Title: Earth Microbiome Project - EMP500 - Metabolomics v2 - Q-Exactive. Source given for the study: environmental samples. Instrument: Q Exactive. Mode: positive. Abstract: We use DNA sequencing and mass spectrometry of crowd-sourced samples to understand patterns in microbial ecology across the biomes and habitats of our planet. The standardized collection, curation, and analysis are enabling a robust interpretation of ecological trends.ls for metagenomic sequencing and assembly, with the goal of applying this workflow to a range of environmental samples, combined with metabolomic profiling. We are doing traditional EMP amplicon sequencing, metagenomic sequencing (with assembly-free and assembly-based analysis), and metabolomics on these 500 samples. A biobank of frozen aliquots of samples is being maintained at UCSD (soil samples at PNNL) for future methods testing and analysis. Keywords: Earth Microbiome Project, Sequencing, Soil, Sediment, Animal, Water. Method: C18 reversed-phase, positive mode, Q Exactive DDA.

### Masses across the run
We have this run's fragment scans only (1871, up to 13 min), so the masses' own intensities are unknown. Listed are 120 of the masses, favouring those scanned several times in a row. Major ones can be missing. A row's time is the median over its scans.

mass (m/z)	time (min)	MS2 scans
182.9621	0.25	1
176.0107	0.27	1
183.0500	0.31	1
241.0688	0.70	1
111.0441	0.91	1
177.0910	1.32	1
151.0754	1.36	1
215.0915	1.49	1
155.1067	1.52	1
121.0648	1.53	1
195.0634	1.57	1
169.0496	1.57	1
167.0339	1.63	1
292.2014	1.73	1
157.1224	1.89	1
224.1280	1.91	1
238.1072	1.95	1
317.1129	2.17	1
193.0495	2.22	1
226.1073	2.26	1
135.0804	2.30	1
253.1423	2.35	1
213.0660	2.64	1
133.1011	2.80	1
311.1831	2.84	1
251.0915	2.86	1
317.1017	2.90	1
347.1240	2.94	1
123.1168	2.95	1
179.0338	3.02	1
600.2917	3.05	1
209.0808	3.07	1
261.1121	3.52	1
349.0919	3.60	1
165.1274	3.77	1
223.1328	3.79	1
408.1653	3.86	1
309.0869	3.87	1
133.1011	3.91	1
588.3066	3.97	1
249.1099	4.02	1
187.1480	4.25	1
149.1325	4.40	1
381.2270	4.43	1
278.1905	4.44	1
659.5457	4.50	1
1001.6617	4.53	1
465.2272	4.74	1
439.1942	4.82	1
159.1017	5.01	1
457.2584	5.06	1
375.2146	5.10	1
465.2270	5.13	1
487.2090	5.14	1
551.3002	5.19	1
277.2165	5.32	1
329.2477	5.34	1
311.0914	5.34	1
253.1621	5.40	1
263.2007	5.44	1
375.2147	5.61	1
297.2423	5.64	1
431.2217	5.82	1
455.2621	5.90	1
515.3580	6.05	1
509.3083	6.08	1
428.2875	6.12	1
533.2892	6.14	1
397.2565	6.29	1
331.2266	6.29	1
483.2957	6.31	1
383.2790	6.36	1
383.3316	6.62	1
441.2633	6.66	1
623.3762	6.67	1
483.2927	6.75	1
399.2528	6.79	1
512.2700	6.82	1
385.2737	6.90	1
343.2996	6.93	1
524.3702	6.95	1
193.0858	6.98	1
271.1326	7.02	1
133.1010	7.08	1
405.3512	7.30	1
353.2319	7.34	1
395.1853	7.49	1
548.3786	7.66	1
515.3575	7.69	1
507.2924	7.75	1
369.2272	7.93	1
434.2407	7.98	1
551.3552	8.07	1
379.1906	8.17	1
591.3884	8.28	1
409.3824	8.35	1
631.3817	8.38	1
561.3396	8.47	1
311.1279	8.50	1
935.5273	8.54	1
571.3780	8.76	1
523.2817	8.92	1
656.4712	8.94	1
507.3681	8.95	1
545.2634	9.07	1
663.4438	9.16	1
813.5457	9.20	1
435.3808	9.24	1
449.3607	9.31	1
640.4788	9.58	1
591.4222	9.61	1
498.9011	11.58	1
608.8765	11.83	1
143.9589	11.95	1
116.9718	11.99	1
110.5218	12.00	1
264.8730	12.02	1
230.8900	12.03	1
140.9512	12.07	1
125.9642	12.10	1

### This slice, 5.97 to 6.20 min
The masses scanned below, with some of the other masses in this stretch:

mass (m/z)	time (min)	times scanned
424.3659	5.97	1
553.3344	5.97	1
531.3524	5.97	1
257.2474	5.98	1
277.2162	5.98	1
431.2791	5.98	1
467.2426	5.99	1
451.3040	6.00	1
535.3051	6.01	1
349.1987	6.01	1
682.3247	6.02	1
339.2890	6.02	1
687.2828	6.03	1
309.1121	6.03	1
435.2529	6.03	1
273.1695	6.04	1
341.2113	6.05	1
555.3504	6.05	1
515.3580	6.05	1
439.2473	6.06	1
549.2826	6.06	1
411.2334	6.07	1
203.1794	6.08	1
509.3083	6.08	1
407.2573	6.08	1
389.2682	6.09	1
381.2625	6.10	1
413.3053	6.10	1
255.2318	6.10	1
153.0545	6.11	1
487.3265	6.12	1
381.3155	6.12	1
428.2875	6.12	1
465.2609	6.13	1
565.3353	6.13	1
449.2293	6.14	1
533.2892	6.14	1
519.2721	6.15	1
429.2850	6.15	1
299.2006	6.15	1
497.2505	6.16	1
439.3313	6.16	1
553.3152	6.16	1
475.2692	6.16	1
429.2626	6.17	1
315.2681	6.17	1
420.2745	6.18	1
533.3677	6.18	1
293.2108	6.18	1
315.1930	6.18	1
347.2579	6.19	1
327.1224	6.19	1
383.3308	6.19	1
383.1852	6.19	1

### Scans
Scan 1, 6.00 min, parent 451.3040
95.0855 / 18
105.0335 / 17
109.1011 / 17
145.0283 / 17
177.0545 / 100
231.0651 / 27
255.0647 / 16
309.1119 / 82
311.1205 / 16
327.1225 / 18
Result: By mass alone: 109.1011 C8H13+, 95.0855 C7H11+.

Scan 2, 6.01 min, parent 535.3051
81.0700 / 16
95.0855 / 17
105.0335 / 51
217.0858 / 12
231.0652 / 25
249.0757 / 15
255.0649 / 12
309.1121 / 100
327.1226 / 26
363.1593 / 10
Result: Composition C33H43O6+; not identified further. Estimated probability 0.93.

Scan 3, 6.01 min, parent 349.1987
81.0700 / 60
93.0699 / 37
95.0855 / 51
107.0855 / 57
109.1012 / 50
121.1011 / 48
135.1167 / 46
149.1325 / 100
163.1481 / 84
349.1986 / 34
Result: Tentative composition C18H30NaO5+. This ion alone may not settle the call. Estimated probability 0.86.

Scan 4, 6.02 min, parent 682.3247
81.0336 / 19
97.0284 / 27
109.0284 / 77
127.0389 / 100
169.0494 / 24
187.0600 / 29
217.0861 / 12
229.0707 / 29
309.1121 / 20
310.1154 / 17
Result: By mass alone: 169.0494 C8H9O4+, 127.0389 C6H7O3+, 109.0284 C6H5O2+, 97.0284 C5H5O2+, 81.0336 C5H5O+.

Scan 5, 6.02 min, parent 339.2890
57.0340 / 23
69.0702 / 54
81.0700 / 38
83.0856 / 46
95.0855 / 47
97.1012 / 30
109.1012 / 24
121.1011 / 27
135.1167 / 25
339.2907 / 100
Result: Ion C21H39O3+, likely [M+H-H2O]+ of C21H40O4; structure open. Estimated probability 0.97. Class: Glycerolipids.

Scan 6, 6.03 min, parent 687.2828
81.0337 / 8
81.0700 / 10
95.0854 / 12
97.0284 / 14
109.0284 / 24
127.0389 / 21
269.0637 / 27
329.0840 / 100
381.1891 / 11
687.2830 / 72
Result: By mass alone: 127.0389 C6H7O3+, 109.0284 C6H5O2+, 97.0284 C5H5O2+, 95.0854 C7H11+, 81.0700 C6H9+. Candidate ion formulas, none certain: C30H48NaO16+, score 0.14.

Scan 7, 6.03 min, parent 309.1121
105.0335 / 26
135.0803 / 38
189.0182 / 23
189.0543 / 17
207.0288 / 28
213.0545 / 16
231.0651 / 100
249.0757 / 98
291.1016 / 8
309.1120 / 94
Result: Ion C19H17O4+, likely [M+H]+ of C19H16O4; structure open. Estimated probability 0.98.

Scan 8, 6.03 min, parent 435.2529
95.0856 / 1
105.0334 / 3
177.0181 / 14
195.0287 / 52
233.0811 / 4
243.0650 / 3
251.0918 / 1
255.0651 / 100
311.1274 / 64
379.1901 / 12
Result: Losses from the precursor: C4H8 to 379.1901. Ion C28H35O4+, likely [M+H]+ of C28H34O4; structure open. Estimated probability 0.72. Class: Benzene and substituted derivatives.

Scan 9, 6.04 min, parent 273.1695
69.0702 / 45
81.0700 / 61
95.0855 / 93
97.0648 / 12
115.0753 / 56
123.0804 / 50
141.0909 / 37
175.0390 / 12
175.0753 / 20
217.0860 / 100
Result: Tentative composition C14H25O5+. Estimated probability 0.79.

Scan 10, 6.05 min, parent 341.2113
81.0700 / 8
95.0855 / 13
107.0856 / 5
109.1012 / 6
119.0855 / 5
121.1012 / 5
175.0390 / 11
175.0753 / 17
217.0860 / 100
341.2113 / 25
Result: Composition C22H29O3+; not identified further. Estimated probability 1.00.

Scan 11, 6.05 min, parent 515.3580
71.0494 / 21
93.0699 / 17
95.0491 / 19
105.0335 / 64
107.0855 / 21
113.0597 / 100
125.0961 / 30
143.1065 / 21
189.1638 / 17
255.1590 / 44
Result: Ion C28H51O8+, likely [M+H]+ of C28H50O8; structure open. Estimated probability 0.73.

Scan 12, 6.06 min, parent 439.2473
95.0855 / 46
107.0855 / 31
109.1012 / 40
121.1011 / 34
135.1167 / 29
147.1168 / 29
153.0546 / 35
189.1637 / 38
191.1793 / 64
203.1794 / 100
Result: Composition C27H35O5+; not identified further. A better scan would help confirm this. Estimated probability 0.96.

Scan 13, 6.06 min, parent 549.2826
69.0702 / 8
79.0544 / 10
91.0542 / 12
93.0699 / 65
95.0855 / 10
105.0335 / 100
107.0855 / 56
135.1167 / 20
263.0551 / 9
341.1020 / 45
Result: By mass alone: 135.1167 C10H15+, 107.0855 C8H11+, 95.0855 C7H11+, 93.0699 C7H9+, 91.0542 C7H7+. Candidate ion formulas, none certain: C31H42NaO7+, score 0.28.

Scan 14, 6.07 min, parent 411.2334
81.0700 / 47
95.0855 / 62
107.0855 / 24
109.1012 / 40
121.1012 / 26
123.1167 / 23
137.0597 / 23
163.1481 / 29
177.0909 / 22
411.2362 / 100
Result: By mass alone: 163.1481 C12H19+, 109.1012 C8H13+, 107.0855 C8H11+, 95.0855 C7H11+, 81.0700 C6H9+.

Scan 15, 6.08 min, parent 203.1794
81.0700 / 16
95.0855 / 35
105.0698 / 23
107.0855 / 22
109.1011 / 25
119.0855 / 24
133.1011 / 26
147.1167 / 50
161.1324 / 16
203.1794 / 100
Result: Composition C15H23+; not identified further. Estimated probability 1.00.

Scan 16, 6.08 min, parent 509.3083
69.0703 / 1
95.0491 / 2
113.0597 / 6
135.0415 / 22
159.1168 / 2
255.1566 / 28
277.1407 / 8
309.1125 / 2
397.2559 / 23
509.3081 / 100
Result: Composition C26H46NaO8+; not identified further. Estimated probability 0.94.

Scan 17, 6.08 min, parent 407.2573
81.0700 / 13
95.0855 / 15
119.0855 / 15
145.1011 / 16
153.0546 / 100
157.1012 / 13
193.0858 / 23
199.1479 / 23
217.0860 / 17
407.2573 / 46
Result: Tentative composition C27H35O3+. Estimated probability 0.78.

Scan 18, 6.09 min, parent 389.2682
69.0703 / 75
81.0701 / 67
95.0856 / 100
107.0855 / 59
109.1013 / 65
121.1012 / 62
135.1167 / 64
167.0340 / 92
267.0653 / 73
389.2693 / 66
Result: Composition C24H37O4+; not identified further. Estimated probability 0.96.

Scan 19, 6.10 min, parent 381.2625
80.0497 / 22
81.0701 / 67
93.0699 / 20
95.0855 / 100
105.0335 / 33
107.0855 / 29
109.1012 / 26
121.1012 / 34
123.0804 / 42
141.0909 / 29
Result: Tentative composition C22H37O5+. This ion alone may not settle the call. Estimated probability 0.87.

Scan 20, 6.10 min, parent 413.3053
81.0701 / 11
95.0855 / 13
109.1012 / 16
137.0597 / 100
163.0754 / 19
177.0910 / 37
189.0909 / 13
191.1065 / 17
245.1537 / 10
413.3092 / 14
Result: Composition C27H41O3+; not identified further. Estimated probability 1.00. Class: Prenol lipids.
Ranked candidates for C27H40O3 [M+H]+: CC(=CCCC1(C)CCc2cc(O)cc(C)c2O1)CCC=C(C)CCC(=O)C(C)C: 0.18; CC(=CCCC1(C)CCc2cc(O)cc(C)c2O1)CCCC(C)C(=O)C=CC(C)C: 0.09; CC(C)=CC(O)CC(C)=CCCC(C)=CCCC1(C)CCc2cc(O)cc(C)c2O1: 0.06; CC(=CCCC1(C)CCc2cc(O)cc(C)c2O1)CCC=C(C)CCC1OC1(C)C: 0.05; CC(=CCCC(C)=CCCC(C)=CCCC1(C)CCc2cc(O)cc(C)c2O1)CO: 0.03; not listed: 0.59

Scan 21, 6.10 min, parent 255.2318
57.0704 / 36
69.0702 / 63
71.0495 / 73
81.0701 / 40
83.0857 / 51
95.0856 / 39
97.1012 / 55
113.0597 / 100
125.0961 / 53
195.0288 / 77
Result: Composition C16H31O2+; not identified further. Estimated probability 1.00.

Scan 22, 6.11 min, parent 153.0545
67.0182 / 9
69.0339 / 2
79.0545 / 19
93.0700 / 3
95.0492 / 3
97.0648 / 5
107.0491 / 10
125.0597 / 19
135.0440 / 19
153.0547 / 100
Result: Composition C8H9O3+; not identified further. Estimated probability 1.00.

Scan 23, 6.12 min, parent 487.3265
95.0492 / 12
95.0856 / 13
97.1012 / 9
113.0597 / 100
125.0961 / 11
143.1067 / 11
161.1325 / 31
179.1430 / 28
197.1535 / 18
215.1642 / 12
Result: Tentative composition C26H47O8+. Estimated probability 0.53.

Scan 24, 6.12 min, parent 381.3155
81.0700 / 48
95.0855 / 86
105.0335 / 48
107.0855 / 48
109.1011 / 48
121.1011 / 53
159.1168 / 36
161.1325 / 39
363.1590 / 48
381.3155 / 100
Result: Tentative composition C27H41O+. Estimated probability 0.76.

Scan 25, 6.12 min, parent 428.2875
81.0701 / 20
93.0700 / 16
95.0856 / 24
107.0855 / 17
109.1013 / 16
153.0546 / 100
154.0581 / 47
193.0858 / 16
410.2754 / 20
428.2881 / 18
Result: Tentative composition C27H39O4+. The selected precursor is its M+1 isotope peak. Estimated probability 0.65.

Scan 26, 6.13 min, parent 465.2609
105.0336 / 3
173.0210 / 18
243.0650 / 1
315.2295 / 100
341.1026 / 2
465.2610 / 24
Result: Tentative composition C27H38NaO5+. Estimated probability 0.76. Class: Prenol lipids.

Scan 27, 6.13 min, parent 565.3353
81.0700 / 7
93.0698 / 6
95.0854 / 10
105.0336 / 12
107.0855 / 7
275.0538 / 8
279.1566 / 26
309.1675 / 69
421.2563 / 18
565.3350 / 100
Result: By mass alone: 107.0855 C8H11+, 95.0854 C7H11+, 93.0698 C7H9+, 81.0700 C6H9+.

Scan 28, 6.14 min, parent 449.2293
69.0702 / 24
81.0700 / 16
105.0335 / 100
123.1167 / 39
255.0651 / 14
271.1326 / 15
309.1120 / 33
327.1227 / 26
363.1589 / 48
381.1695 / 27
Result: By mass alone: 123.1167 C9H15+, 81.0700 C6H9+, 69.0702 C5H9+. Candidate ion formulas, none certain: C26H34NaO5+, score 0.08.

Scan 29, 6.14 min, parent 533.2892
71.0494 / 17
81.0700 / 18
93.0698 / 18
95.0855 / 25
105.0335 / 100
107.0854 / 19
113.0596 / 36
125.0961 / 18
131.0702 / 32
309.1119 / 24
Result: Tentative composition C33H41O6+. This ion alone may not settle the call. Estimated probability 0.72.

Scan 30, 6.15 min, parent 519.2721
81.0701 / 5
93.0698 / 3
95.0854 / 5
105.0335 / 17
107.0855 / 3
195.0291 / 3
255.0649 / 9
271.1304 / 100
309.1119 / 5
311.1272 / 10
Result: Tentative composition C30H40NaO6+. Estimated probability 0.87.

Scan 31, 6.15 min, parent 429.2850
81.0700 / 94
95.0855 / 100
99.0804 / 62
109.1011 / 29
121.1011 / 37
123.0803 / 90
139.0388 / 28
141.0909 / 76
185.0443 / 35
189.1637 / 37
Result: Tentative composition C23H41O7+. Estimated probability 0.61.

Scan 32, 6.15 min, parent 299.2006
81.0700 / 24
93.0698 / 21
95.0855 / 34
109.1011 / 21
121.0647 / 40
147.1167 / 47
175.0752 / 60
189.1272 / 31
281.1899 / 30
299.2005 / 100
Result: Composition C20H27O2+; not identified further. Estimated probability 1.00.

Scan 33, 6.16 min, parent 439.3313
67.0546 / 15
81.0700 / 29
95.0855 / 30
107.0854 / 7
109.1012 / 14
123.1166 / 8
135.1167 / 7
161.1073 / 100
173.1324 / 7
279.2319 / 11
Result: Tentative composition C28H43N2O2+. Estimated probability 0.50.

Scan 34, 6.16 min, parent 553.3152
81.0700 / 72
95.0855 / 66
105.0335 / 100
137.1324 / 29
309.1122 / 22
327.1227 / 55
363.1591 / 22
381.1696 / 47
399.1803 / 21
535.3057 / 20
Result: Ion C33H45O7+, likely [M+H]+ of C33H44O7; structure open. Estimated probability 0.92.
Ranked candidates for C33H44O7 [M+H]+: CC(C)=CCC1CC2(CC(O)C(C)(C)O)C(=O)C3=C(OC(C)(C)C(O)C3)C(C(=O)c3ccccc3)(C2=O)C1(C)C: 0.09; CC(C)=CCC1CC23CC(C(C)(C)O)OC2=C(CC(O)C(C)(C)O)C(=O)C(C(=O)c2ccccc2)(C3=O)C1(C)C (in silico): 0.07; not listed: 0.84

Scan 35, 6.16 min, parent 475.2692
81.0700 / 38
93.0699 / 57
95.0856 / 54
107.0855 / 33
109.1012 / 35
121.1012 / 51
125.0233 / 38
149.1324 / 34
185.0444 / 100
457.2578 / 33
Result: Composition C27H39O7+; not identified further. Estimated probability 0.99. Class: Prenol lipids.

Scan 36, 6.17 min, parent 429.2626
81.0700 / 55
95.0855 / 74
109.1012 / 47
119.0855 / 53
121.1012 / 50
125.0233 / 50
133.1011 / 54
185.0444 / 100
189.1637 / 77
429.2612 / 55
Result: Composition C26H37O5+; not identified further. Estimated probability 0.98.

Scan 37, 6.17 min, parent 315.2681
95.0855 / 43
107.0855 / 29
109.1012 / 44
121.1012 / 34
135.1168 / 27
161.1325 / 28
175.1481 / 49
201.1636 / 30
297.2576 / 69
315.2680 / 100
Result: Level 3: related to the [M+H-H2O]+ ion of 24-oxocholesterol (LMST01010133), CC(C)C(=O)CCC(C)C1CCC2C3CC=C4CC(O)CCC4(C)C3CCC12C, with -C5H8 (-68.0626 Da). That gives C22H35O+. Treat the relationship as a lead only.

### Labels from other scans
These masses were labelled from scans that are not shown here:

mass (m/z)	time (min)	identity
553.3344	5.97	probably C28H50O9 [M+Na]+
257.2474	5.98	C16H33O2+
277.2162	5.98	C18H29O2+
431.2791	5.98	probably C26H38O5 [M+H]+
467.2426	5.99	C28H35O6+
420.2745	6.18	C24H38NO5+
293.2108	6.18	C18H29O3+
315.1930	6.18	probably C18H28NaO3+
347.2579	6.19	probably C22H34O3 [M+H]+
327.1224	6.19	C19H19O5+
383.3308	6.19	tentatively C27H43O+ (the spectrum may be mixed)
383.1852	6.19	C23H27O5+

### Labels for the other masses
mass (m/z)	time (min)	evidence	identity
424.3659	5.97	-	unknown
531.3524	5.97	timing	probably [M+H]+ of the molecule that gives 553.3344 (C28H50O9)
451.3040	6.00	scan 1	unknown
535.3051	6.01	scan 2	C33H43O6+
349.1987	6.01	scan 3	tentatively C18H30NaO5+
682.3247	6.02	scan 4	unknown
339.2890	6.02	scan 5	probably C21H40O4 [M+H-H2O]+
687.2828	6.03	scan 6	unknown
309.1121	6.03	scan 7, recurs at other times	probably C19H16O4 [M+H]+ (perhaps background, or a peak's tail)
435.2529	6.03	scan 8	probably C28H34O4 [M+H]+
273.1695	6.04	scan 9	tentatively C14H25O5+
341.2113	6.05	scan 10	C22H29O3+
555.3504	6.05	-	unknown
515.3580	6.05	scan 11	probably C28H50O8 [M+H]+
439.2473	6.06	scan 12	probably C27H35O5+
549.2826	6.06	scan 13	unknown
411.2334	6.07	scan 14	unknown
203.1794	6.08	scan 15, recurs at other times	C15H23+ (perhaps background, or a peak's tail)
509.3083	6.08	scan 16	C26H46NaO8+
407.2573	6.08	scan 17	tentatively C27H35O3+
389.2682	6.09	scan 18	C24H37O4+
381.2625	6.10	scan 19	tentatively C22H37O5+
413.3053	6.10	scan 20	C27H41O3+
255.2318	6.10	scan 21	C16H31O2+
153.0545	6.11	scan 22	C8H9O3+
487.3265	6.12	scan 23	tentatively C26H47O8+
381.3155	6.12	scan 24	tentatively C27H41O+
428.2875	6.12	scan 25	perhaps an isotope peak of C27H39O4+
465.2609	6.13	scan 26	tentatively C27H38NaO5+
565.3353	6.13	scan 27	unknown
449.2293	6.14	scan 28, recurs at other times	unknown (perhaps background, or a peak's tail)
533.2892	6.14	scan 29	tentatively C33H41O6+
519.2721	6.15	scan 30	tentatively C30H40NaO6+
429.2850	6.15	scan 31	tentatively C23H41O7+
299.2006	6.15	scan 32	C20H27O2+
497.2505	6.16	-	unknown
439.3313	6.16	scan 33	tentatively C28H43N2O2+
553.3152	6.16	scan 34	probably C33H44O7 [M+H]+
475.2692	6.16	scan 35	C27H39O7+
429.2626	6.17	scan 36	C26H37O5+
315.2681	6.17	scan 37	C22H35O+
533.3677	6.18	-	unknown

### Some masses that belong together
- At 5.97 min, 2 masses probably come from one molecule, C28H50O9: 553.3344 [M+Na]+ and 531.3524 [M+H]+.